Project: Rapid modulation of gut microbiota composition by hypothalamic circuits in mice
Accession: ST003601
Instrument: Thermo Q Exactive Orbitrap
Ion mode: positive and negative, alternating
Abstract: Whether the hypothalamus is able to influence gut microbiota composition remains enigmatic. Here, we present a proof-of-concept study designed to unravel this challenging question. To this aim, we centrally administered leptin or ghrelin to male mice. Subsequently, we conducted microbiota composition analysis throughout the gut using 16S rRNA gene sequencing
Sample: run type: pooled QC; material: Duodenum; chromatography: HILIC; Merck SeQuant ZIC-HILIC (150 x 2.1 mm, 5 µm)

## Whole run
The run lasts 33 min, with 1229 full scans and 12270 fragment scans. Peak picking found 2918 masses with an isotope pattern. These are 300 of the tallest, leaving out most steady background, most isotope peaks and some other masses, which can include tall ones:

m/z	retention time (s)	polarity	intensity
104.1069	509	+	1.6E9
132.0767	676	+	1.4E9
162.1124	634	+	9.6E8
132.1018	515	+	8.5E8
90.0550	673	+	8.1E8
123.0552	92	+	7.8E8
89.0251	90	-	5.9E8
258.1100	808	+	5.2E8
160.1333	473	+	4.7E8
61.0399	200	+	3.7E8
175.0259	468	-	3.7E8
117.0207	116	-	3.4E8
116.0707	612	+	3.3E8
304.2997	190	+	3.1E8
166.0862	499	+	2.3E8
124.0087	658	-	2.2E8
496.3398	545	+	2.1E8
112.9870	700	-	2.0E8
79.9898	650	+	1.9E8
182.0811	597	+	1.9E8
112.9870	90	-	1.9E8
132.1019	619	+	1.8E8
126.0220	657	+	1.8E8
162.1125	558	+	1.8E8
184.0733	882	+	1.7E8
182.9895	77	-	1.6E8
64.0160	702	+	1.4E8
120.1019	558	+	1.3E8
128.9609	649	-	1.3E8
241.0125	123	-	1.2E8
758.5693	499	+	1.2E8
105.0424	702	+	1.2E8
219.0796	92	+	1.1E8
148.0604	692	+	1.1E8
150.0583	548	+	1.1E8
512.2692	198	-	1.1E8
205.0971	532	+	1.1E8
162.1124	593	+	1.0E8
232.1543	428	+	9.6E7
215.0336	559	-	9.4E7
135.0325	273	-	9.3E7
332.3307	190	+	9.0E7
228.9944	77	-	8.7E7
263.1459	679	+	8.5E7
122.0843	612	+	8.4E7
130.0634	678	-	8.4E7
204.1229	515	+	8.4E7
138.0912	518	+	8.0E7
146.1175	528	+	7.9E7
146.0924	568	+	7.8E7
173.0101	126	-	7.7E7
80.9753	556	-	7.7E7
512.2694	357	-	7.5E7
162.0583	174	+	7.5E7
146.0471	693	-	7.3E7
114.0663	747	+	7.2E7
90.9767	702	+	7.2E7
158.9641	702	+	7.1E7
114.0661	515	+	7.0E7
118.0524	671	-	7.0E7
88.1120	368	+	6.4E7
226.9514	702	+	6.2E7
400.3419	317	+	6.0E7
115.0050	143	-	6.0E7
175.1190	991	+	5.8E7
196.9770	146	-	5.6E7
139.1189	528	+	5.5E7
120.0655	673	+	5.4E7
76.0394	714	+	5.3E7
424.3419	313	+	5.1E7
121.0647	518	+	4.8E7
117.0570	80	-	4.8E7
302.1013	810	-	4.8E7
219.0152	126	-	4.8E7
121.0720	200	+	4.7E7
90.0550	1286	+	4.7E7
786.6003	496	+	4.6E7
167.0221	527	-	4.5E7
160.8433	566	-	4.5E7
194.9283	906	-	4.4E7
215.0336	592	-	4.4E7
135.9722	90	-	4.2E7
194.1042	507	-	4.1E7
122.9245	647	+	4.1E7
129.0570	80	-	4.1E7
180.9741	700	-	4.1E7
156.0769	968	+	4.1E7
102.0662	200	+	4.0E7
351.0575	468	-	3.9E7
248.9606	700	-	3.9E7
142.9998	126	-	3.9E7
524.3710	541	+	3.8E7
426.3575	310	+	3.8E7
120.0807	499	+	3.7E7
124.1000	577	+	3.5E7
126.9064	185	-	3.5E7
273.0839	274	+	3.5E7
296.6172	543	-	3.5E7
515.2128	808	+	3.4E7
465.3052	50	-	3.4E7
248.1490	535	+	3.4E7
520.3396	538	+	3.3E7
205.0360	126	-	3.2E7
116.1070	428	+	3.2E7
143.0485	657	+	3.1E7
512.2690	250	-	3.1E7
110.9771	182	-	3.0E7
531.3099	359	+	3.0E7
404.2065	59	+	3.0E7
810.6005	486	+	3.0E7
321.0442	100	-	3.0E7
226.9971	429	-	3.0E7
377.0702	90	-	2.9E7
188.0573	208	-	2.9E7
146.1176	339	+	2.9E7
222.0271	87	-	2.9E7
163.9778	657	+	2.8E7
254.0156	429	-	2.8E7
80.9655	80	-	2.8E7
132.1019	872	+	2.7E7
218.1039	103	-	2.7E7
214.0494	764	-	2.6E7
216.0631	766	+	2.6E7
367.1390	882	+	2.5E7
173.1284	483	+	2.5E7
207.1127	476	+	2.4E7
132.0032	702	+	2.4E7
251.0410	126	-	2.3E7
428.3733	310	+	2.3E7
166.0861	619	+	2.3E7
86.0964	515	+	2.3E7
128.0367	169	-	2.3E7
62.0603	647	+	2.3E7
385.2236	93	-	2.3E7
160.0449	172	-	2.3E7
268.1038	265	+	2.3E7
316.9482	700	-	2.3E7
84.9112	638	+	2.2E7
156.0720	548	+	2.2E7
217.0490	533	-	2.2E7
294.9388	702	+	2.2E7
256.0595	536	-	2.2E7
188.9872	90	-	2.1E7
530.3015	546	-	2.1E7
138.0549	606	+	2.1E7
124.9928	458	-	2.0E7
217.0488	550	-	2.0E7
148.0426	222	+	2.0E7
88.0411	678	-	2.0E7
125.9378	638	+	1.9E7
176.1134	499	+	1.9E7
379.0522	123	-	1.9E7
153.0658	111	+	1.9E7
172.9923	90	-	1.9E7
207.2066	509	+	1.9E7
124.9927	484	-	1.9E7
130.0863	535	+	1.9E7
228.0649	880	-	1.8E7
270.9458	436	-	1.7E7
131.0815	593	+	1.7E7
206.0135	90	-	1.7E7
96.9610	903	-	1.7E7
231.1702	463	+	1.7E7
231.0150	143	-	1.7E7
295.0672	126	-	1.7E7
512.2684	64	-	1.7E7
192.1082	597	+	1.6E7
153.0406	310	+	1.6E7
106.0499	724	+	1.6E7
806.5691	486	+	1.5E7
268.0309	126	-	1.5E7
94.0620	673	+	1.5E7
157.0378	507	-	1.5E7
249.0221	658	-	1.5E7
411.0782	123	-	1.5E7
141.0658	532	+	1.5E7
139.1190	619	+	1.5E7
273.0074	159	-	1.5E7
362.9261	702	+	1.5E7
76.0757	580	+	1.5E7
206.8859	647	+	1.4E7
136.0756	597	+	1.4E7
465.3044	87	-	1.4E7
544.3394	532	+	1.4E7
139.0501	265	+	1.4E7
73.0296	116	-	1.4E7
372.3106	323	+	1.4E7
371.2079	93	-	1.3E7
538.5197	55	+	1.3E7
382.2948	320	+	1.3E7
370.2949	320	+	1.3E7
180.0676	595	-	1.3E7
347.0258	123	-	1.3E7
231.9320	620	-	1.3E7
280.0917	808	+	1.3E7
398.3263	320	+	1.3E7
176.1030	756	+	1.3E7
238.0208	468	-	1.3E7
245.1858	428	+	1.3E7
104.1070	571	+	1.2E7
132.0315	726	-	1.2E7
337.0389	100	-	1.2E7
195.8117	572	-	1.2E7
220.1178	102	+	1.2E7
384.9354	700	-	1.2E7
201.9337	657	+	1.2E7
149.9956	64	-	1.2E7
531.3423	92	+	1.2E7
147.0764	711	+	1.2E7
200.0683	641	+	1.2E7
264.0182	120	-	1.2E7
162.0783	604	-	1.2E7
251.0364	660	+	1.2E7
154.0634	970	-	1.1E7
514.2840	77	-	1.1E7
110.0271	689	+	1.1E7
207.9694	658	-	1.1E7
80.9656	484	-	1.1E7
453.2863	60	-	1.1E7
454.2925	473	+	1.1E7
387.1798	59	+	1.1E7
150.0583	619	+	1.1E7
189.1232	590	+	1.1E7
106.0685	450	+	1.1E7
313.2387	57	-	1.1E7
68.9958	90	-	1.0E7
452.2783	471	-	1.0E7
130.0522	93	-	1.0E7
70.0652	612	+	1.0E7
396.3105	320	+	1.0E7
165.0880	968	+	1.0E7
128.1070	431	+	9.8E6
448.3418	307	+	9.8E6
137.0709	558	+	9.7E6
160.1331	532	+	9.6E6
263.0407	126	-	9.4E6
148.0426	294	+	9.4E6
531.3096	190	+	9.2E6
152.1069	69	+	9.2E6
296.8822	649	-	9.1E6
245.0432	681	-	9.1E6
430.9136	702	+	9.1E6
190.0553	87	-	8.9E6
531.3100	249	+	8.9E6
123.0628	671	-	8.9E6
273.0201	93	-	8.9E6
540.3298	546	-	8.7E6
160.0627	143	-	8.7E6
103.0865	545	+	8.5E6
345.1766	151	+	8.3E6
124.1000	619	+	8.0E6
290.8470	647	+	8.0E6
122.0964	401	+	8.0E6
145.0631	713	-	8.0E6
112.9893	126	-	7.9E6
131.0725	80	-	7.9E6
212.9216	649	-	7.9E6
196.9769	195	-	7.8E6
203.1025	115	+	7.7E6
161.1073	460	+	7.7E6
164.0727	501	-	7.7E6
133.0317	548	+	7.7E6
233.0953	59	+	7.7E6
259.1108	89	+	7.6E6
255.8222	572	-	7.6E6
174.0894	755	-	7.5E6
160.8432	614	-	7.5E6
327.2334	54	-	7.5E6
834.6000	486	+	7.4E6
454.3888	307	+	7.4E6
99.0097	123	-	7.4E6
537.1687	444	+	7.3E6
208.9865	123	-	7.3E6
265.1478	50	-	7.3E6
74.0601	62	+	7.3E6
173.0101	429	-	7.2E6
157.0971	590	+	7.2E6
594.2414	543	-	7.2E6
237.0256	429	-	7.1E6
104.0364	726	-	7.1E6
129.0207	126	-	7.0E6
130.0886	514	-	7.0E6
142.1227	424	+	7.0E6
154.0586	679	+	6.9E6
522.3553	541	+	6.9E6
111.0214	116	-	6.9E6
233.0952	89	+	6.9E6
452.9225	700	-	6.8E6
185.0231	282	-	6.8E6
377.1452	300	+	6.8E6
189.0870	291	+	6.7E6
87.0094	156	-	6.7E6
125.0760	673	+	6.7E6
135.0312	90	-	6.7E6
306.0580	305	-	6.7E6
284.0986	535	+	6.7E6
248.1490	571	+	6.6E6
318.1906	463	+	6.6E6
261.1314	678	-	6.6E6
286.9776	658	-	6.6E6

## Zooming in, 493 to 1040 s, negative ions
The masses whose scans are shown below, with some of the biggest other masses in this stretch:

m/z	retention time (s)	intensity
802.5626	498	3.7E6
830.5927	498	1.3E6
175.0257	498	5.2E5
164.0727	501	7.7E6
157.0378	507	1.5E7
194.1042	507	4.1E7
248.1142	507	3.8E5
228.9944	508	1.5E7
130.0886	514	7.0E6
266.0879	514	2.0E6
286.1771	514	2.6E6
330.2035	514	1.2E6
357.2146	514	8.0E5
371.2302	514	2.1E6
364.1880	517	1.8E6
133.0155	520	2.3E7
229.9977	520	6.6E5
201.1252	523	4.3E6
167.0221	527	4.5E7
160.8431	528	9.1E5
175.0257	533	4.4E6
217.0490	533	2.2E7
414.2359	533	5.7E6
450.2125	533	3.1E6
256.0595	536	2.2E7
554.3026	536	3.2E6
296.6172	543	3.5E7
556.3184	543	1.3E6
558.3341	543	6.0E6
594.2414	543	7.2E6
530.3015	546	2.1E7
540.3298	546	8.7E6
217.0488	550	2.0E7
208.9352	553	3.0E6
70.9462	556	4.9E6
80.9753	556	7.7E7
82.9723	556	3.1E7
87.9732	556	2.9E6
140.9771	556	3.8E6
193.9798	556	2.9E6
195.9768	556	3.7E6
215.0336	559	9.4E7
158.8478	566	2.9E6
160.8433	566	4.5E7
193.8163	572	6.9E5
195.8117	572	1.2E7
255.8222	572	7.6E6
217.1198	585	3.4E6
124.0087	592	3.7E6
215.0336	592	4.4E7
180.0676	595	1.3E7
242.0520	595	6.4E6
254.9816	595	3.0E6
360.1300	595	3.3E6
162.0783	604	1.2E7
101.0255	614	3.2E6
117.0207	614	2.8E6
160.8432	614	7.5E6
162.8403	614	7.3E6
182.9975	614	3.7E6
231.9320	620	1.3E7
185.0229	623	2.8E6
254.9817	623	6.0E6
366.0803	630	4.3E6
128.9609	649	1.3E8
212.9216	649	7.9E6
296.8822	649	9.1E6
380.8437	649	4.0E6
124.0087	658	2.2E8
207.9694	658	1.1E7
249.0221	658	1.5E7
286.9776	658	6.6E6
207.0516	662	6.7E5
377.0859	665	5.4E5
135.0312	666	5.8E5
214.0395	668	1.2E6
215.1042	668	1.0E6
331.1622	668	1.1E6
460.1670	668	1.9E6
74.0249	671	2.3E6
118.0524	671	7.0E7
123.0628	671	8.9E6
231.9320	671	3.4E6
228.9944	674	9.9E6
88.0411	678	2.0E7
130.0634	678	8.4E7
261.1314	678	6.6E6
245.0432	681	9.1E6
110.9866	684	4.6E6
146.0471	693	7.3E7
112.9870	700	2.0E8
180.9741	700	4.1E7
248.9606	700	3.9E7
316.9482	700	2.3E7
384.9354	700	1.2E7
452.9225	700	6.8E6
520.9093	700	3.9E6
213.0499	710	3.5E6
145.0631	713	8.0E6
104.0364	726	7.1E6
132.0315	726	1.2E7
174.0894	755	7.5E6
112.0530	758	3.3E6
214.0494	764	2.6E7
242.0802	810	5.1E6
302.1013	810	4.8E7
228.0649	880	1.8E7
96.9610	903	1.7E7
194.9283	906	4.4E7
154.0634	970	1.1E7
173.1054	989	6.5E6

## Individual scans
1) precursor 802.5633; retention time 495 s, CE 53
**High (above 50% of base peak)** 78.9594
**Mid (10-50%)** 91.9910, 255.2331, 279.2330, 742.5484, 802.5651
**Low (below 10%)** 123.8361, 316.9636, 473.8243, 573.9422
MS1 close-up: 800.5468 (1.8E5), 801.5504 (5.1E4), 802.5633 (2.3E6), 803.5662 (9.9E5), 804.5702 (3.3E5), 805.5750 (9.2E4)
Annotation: Likely formula C42H80NO8P ([M+HCOO]-, ion C43H81NO10P-). Confidence 0.87. Class: Glycerophospholipids.
Peak assignments:
  78.9594: O3P-
  255.2331: C16H31O2-
  279.2330: C18H31O2-
  802.5651: C43H81NO10P- precursor

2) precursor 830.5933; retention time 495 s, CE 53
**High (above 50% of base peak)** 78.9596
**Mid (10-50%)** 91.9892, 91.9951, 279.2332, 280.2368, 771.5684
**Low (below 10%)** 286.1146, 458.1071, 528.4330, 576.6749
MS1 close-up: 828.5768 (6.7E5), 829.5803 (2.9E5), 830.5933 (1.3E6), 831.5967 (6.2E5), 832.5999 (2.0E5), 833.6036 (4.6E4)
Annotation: Best ion formula, uncertain: C45H85NO10P-. This scan alone may not settle the call. Confidence 0.69.
Peak assignments:
  78.9596: O3P-
  279.2332: C18H31O2-

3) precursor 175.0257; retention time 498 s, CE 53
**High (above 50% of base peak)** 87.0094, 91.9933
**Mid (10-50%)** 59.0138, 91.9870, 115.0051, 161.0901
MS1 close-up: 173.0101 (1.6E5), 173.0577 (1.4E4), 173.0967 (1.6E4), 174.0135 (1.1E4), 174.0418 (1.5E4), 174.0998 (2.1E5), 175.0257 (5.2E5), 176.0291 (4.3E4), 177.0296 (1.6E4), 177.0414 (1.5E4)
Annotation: The ion at 87.0094 would be the monomer if this is a proton-bound dimer. Precursor loses C2H4O2 to 115.0051. Fragments with one fitting formula: 59.0138 C2H3O2-. No formula scored well. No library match.

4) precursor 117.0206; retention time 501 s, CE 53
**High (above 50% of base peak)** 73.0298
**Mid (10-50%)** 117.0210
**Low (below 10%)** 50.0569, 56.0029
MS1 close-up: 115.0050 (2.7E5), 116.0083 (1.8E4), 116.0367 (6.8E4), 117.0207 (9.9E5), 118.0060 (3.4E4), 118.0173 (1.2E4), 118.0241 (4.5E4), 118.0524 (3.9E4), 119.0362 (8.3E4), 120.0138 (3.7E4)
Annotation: Composition C5HN4-; not identified further. This ion alone may not settle the call.

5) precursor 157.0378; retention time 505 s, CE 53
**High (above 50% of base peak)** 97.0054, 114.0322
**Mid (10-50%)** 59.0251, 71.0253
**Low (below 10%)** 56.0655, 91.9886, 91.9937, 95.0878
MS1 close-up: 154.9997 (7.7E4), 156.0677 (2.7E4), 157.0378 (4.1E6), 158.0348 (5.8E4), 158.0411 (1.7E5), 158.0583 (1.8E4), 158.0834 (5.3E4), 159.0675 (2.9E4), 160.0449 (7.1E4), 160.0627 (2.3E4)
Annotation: Precursor loses HNCO to 114.0322. Fragments with one fitting formula: 71.0253 C2H3N2O-. No formula scored well. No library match.

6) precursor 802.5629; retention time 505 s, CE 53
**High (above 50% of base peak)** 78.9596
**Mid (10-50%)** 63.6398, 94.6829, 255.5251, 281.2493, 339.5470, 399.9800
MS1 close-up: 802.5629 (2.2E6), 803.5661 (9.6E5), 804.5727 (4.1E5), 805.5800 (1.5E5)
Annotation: Likely formula C42H80NO8P ([M+HCOO]-, ion C43H81NO10P-). This scan alone may not settle the call. Confidence 0.83.
Peak assignments:
  78.9596: O3P-
  281.2493: C18H33O2-

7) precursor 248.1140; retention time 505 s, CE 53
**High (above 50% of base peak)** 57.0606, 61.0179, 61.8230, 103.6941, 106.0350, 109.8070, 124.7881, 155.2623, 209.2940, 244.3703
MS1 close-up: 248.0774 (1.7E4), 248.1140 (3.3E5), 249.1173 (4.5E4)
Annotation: Composition C10H18NO6-; not identified further. This scan alone may not settle the call. Much of the strong signal is not assigned to this ion.

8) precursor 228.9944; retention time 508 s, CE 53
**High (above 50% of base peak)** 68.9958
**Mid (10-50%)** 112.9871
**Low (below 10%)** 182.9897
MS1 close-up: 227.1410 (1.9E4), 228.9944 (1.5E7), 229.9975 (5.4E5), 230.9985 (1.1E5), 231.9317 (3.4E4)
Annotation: Best ion formula, uncertain: C4H3F6O4-. Confidence 0.84.
Peak assignments:
  68.9958: CF3-
  182.9897: C3HF6O2-

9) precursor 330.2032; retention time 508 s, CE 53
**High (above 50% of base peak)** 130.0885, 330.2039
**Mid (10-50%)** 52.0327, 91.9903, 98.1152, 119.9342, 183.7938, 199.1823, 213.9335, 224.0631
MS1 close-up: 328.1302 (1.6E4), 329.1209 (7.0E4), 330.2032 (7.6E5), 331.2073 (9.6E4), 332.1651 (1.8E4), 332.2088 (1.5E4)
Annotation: Likely formula C15H29N3O5 ([M-H]-, ion C15H28N3O5-). This scan alone may not settle the call. Confidence 0.92.
Peak assignments:
  130.0885: C6H12NO2-
  199.1823: C11H23N2O-
  330.2039: C15H28N3O5- precursor

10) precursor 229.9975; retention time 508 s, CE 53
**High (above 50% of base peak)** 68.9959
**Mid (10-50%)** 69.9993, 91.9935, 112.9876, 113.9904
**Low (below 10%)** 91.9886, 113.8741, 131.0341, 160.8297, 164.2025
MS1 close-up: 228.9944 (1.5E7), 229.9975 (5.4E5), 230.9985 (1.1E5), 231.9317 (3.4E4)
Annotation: Composition C4H3F6O4-; not identified further. Confidence 0.94. Class: Organooxygen compounds. What was isolated is the M+1 isotope of that ion.

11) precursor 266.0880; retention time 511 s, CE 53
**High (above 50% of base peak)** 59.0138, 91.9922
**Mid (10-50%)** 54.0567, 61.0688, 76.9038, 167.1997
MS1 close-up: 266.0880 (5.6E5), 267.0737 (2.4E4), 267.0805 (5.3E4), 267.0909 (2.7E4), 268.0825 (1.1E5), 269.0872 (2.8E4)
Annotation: Best ion formula, uncertain: C9H16NO8-. Much of the strong signal is not assigned to this ion.

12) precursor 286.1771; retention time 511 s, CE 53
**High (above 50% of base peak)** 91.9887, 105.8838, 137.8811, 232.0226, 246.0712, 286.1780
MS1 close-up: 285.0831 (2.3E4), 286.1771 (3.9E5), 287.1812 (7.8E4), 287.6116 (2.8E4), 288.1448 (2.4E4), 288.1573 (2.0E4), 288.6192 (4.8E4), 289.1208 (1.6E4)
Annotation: Composition C13H24N3O4-; not identified further. This scan alone may not settle the call. Much of the strong signal is not assigned to this ion.

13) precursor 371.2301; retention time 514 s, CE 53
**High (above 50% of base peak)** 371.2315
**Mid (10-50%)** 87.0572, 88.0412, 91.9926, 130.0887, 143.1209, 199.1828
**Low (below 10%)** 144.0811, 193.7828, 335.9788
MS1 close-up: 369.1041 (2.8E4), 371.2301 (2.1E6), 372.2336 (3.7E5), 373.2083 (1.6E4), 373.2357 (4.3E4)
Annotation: Likely formula C17H32N4O5 ([M-H]-, ion C17H31N4O5-).

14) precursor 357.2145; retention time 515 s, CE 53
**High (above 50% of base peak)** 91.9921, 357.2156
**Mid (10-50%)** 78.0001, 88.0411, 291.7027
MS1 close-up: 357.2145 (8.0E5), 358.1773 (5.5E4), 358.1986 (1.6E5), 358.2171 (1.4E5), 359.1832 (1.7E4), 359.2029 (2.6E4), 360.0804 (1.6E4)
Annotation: Best ion formula, uncertain: C16H29N4O5-. This scan alone may not settle the call.

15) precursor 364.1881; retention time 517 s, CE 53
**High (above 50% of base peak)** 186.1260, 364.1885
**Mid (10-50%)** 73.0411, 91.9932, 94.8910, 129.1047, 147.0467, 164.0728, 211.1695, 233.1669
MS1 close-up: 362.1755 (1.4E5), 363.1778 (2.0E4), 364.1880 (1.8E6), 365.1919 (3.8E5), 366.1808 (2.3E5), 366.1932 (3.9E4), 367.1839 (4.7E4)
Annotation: Likely formula C18H27N3O5 ([M-H]-, ion C18H26N3O5-). Confidence 0.97.
Candidates for C18H27N3O5 [M-H]-, with the chance of each:
  Ser-Leu-Phe, CC(C)CC(NC(=O)C(N)CO)C(=O)NC(Cc1ccccc1)C(=O)O, p=17%
  Ser-Ile-Phe, CCC(C)C(NC(=O)C(N)CO)C(=O)NC(Cc1ccccc1)C(=O)O, p=8%
  other, p=75%
Peak assignments:
  73.0411: C2H5N2O-
  164.0728: C9H10NO2-
  233.1669: C14H21N2O-
  364.1885: C18H26N3O5- precursor

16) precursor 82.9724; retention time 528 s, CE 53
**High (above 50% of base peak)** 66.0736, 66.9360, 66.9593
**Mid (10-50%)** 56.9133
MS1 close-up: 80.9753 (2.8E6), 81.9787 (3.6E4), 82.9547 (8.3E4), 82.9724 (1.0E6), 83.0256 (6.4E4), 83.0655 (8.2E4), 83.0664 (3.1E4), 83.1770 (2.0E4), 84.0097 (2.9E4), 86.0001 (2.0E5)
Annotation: Reads as inorganic or metal-containing ion. Confidence 0.65.

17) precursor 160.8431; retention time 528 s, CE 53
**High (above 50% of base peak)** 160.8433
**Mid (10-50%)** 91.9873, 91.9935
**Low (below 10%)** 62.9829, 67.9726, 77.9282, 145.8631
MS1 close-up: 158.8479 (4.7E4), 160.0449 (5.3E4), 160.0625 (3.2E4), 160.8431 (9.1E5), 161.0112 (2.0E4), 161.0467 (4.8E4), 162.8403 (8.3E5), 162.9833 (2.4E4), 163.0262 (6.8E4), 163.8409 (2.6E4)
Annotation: Reads as inorganic or metal-containing ion. Confidence 0.65.

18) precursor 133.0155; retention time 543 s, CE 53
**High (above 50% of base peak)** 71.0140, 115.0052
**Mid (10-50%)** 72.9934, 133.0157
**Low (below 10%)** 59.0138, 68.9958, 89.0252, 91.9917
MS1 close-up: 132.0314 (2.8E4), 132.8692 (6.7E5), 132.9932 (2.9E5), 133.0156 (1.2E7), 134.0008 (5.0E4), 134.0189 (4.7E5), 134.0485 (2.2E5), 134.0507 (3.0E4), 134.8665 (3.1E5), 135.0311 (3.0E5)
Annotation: Precursor loses H2O to 115.0052, C2H4O2 to 72.9934. Fragments with one fitting formula: 72.9934 C2HO3-, 71.0140 C3H3O2-. No formula scored well. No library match.

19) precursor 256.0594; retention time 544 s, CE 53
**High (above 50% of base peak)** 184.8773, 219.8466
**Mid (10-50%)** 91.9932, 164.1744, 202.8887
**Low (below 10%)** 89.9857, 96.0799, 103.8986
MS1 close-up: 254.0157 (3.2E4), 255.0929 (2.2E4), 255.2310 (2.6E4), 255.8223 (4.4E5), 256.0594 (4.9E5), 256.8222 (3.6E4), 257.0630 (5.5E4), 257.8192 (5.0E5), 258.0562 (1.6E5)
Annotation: Reads as inorganic or metal-containing ion. This scan alone may not settle the call. Confidence 0.78.

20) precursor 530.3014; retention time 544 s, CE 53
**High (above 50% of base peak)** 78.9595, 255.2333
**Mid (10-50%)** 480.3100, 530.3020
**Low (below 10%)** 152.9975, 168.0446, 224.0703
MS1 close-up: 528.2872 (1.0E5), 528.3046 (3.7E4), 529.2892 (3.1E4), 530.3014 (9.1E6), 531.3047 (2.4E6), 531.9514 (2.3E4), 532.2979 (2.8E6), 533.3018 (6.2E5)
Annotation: Probably LPC 16:0, C24H50NO7P, as [M+Cl]-. Confidence 0.81.
Peak assignments:
  255.2333: C16H31O2-
  530.3020: C24H50ClNO7P- precursor

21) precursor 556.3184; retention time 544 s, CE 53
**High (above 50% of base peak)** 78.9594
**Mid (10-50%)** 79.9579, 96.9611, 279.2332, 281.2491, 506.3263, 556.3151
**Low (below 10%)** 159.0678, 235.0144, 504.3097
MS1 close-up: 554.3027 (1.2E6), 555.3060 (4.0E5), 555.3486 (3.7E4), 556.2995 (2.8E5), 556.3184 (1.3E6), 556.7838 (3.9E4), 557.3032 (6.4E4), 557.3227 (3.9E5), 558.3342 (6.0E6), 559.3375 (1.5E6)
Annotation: Tentative formulas, best first: C25H52NO8P2-, score 0.36. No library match.

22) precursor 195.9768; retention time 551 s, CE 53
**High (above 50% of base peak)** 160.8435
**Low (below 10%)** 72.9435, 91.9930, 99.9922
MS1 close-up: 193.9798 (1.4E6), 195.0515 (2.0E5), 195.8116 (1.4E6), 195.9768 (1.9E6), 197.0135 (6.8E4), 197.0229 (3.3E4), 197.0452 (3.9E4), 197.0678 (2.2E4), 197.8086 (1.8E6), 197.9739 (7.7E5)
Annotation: Reads as inorganic or metal-containing ion. Confidence 0.80.

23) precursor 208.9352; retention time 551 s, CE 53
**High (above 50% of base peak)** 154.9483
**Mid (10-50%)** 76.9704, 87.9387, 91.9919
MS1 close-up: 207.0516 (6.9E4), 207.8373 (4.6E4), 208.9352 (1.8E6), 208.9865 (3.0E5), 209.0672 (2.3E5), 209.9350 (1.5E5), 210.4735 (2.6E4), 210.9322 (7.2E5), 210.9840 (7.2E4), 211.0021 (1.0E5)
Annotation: Reads as inorganic or metal-containing ion. Confidence 0.65.

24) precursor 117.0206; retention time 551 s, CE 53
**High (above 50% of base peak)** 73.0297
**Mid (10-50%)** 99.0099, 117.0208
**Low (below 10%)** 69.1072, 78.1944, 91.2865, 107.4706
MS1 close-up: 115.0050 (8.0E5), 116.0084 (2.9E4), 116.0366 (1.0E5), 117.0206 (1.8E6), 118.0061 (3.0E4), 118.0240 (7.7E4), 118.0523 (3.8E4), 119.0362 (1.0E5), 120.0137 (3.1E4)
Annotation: Best ion formula, uncertain: C5HN4-. This ion alone may not settle the call.

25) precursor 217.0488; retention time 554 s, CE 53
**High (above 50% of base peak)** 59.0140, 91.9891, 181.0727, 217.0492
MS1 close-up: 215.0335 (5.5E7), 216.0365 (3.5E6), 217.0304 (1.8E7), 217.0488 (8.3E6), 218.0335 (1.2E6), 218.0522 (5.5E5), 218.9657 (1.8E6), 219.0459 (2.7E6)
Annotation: Likely Mannitol, OCC(O)C(O)C(O)C(O)CO or a close isomer (C6H14O6, [M+Cl]-). Confidence 0.74. The spectrum may be mixed.
Peak assignments:
  59.0140: C2H3O2-
  181.0727: C6H13O6-
  217.0492: C6H14ClO6- precursor

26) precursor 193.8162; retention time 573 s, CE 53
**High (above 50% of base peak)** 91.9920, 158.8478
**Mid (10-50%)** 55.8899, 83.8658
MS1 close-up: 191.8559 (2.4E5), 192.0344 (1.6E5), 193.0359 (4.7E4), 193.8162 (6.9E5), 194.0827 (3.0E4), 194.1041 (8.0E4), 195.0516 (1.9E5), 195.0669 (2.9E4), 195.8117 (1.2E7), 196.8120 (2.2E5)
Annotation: Reads as inorganic or metal-containing ion. Confidence 0.65.

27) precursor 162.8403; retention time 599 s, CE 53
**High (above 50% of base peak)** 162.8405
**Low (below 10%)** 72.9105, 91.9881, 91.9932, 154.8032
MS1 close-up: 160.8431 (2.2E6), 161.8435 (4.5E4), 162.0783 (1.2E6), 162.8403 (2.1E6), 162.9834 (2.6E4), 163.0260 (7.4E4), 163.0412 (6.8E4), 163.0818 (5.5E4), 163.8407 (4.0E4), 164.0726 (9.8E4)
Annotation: Reads as inorganic or metal-containing ion. Confidence 0.65.

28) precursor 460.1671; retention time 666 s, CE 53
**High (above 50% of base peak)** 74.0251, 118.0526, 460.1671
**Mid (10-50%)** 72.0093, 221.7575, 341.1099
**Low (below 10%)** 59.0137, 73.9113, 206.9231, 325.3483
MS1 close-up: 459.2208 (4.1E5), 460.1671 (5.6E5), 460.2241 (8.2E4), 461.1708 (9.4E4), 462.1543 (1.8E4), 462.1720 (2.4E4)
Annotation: Fragments with one fitting formula: 74.0251 C2H4NO2-, 72.0093 C2H2NO2-, 59.0137 C2H3O2-. Often a marker: 74.0251 (glycinate); isomers are possible. No formula scored well. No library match.

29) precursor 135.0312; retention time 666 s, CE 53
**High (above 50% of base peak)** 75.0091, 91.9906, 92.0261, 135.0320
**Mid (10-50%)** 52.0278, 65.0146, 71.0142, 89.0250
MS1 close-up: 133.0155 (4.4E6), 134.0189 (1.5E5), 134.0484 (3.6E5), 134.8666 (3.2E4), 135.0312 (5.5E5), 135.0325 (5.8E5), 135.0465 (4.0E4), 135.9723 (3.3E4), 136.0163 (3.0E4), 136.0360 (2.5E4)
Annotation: Composition C5H3N4O-; not identified further. The spectrum may be mixed.

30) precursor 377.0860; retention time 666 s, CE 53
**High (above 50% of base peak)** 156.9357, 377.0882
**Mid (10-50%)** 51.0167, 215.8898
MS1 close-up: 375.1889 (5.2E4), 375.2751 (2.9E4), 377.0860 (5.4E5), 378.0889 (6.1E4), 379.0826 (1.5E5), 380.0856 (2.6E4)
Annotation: Best ion formula, uncertain: C12H22ClO11-. This scan alone may not settle the call. Much of the strong signal is not assigned to this ion.

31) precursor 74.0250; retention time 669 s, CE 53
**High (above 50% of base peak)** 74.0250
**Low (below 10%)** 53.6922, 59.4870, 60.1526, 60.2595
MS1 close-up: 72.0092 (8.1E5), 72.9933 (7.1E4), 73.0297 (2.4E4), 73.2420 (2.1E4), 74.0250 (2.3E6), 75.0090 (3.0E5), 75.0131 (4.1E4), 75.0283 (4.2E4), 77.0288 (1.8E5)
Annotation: Composition C2H4NO2-; not identified further. May be an in-source fragment.

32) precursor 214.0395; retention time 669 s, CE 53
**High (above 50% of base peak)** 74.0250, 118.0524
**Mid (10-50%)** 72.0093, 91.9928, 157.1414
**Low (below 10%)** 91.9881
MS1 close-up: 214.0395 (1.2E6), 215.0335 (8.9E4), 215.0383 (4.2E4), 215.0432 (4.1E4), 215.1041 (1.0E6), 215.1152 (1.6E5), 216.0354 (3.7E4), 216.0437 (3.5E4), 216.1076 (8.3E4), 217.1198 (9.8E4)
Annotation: Fragments with one fitting formula: 74.0250 C2H4NO2-, 72.0093 C2H2NO2-. Often a marker: 74.0250 (glycinate); isomers are possible. No formula scored well. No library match.

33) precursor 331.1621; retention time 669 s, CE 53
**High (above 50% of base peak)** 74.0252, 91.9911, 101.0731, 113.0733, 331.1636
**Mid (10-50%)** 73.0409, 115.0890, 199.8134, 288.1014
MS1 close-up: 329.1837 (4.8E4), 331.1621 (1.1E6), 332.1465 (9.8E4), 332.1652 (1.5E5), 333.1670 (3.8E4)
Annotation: Likely formula C13H24N4O6 ([M-H]-, ion C13H23N4O6-). Confidence 0.94.
Peak assignments:
  73.0409: C2H5N2O-
  74.0252: C2H4NO2-
  101.0731: C4H9N2O-
  331.1636: C13H23N4O6- precursor

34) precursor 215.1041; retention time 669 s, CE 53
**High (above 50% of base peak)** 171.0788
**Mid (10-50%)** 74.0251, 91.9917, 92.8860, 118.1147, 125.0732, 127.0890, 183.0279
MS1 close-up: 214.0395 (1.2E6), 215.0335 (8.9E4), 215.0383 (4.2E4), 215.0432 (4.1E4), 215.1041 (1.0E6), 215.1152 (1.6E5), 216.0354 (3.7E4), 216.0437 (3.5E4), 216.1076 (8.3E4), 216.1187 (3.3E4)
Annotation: Composition C9H15N2O4-; not identified further. This scan alone may not settle the call.

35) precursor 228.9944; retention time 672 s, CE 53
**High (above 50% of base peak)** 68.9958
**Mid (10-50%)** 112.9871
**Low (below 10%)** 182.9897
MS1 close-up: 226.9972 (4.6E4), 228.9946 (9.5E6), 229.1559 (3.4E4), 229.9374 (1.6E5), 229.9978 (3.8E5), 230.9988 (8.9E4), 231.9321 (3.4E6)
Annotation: Best ion formula, uncertain: C4H3F6O4-. Confidence 0.84.
Peak assignments:
  68.9958: CF3-
  182.9897: C3HF6O2-

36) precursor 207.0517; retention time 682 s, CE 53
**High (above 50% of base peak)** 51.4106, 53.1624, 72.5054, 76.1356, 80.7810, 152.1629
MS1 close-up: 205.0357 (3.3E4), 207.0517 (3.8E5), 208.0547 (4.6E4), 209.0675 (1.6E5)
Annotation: Composition C7H11O7-; not identified further. This scan alone may not settle the call. Much of the strong signal is not assigned to this ion.

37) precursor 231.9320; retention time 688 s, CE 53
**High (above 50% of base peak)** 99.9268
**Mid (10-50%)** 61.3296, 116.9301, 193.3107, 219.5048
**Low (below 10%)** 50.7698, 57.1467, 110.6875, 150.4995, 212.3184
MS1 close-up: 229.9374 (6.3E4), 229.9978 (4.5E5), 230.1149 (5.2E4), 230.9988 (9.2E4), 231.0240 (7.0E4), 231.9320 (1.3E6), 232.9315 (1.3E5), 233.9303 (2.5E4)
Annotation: Reads as inorganic or metal-containing ion. This scan alone may not settle the call. Confidence 0.78.

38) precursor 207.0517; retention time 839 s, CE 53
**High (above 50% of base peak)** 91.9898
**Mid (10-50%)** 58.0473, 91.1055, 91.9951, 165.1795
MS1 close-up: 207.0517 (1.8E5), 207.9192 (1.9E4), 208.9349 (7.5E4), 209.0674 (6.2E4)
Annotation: Best ion formula, uncertain: C7H11O7-. This scan alone may not settle the call. Much of the strong signal is not assigned to this ion.

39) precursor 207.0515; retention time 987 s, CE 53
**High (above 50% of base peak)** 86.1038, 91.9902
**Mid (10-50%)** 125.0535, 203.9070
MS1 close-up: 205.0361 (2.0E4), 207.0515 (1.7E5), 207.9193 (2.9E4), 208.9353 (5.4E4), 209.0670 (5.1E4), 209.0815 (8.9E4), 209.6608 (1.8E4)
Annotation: Best ion formula, uncertain: C7H11O7-. This scan alone may not settle the call. Much of the strong signal is not assigned to this ion.

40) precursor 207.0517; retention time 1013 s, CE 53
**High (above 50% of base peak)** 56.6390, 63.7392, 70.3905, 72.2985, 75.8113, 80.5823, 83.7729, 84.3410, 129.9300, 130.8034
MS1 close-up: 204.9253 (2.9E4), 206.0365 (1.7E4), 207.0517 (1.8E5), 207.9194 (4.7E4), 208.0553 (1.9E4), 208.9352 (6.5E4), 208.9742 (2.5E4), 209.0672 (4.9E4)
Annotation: Best ion formula, uncertain: C7H11O7-. This scan alone may not settle the call. Much of the strong signal is not assigned to this ion.

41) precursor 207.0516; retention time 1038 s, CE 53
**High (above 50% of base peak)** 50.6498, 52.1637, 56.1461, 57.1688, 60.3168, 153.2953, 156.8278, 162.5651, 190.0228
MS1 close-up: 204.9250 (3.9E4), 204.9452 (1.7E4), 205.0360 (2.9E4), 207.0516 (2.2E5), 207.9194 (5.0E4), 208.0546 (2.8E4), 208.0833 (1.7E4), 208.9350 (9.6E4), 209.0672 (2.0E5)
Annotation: Best ion formula, uncertain: C7H11O7-. This scan alone may not settle the call. Much of the strong signal is not assigned to this ion.

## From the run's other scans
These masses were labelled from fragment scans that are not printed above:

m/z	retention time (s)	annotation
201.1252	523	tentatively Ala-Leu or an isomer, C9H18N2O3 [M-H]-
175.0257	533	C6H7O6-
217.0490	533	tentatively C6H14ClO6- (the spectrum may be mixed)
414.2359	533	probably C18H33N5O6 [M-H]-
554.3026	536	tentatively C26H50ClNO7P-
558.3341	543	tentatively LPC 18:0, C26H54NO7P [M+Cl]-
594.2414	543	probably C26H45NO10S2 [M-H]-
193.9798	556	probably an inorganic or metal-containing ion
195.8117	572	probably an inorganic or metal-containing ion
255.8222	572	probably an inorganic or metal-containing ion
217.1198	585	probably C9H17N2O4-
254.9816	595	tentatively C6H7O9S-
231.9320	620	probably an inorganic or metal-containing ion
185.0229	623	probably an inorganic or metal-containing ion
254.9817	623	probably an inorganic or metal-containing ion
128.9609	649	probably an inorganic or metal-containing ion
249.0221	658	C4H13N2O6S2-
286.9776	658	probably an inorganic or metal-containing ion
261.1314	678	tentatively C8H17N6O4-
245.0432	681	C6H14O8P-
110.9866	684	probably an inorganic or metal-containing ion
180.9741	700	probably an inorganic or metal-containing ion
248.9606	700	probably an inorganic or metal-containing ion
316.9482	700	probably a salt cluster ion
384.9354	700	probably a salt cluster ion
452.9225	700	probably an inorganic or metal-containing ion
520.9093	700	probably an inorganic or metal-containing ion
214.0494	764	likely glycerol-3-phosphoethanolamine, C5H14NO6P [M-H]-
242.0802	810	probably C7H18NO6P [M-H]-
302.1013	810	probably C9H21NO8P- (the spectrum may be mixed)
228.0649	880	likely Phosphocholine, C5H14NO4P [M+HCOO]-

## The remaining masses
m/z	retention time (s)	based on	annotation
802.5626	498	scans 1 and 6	probably C42H80NO8P [M+HCOO]-
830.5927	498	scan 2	tentatively C45H85NO10P-
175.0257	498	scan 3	unassigned
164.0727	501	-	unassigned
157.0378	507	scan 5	unassigned
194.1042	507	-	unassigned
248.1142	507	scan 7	probably C10H18NO6- (the spectrum may be mixed)
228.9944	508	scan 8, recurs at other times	tentatively C4H3F6O4- (perhaps background, or a peak's tail)
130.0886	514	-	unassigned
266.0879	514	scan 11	tentatively C9H16NO8- (the spectrum may be mixed)
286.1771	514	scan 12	probably C13H24N3O4- (the spectrum may be mixed)
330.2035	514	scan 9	probably C15H29N3O5 [M-H]-
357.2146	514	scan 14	tentatively C16H29N4O5-
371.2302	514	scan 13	probably C17H32N4O5 [M-H]-
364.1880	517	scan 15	probably C18H27N3O5 [M-H]-
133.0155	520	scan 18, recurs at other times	unassigned (perhaps background, or a peak's tail)
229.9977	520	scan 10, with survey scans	probably an isotope peak of 226.9969
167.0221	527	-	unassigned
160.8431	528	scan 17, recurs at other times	probably an inorganic or metal-containing ion (perhaps background, or a peak's tail)
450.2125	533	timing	probably [M+Cl]- of the molecule that gives 414.2359 (C18H33N5O6)
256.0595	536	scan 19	probably an inorganic or metal-containing ion
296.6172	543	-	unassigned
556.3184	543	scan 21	unassigned
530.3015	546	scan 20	likely LPC 16:0, C24H50NO7P [M+Cl]-
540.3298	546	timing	probably [M+HCOO]- of the molecule that gives 530.3015 (likely LPC 16:0)
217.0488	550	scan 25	likely Mannitol or an isomer, C6H14O6 [M+Cl]- (the spectrum may be mixed)
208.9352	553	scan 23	probably an inorganic or metal-containing ion
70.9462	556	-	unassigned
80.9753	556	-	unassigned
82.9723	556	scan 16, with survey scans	probably an isotope peak of 80.9753
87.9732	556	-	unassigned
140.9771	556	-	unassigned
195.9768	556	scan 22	probably an inorganic or metal-containing ion
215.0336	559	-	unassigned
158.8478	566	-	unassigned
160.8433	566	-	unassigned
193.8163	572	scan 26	probably an inorganic or metal-containing ion
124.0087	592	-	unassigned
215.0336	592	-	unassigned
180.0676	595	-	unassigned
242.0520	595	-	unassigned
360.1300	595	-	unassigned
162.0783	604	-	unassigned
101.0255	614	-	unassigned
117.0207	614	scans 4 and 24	probably C5HN4-
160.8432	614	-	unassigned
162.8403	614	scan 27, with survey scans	probably an isotope peak of 160.8432
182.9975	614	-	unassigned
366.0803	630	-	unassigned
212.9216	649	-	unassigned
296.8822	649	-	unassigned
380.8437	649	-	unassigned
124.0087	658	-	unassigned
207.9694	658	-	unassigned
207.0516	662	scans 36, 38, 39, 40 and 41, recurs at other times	probably C7H11O7- (the spectrum may be mixed) (perhaps background, or a peak's tail)
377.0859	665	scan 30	tentatively C12H22ClO11- (the spectrum may be mixed)
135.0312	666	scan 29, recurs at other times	probably C5H3N4O- (the spectrum may be mixed) (perhaps background, or a peak's tail)
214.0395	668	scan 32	unassigned
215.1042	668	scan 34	probably C9H15N2O4-
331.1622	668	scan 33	probably C13H24N4O6 [M-H]-
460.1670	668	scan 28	unassigned
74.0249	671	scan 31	probably C2H4NO2-
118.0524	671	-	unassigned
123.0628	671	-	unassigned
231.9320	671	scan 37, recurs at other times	probably an inorganic or metal-containing ion (perhaps background, or a peak's tail)
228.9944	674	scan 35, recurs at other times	tentatively C4H3F6O4- (perhaps background, or a peak's tail)
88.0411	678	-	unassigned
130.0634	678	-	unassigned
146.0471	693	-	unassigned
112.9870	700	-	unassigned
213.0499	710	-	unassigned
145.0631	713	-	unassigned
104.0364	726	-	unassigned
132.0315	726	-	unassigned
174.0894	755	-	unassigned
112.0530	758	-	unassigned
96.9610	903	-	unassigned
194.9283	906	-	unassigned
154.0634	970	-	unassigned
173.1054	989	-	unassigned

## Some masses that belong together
- At 533 s, 2 masses probably come from one molecule, C18H33N5O6: 414.2359 [M-H]- and 450.2125 [M+Cl]-.
- At 546 s, 2 masses probably come from one molecule, likely LPC 16:0 (C24H50NO7P): 530.3015 [M+Cl]- and 540.3298 [M+HCOO]-.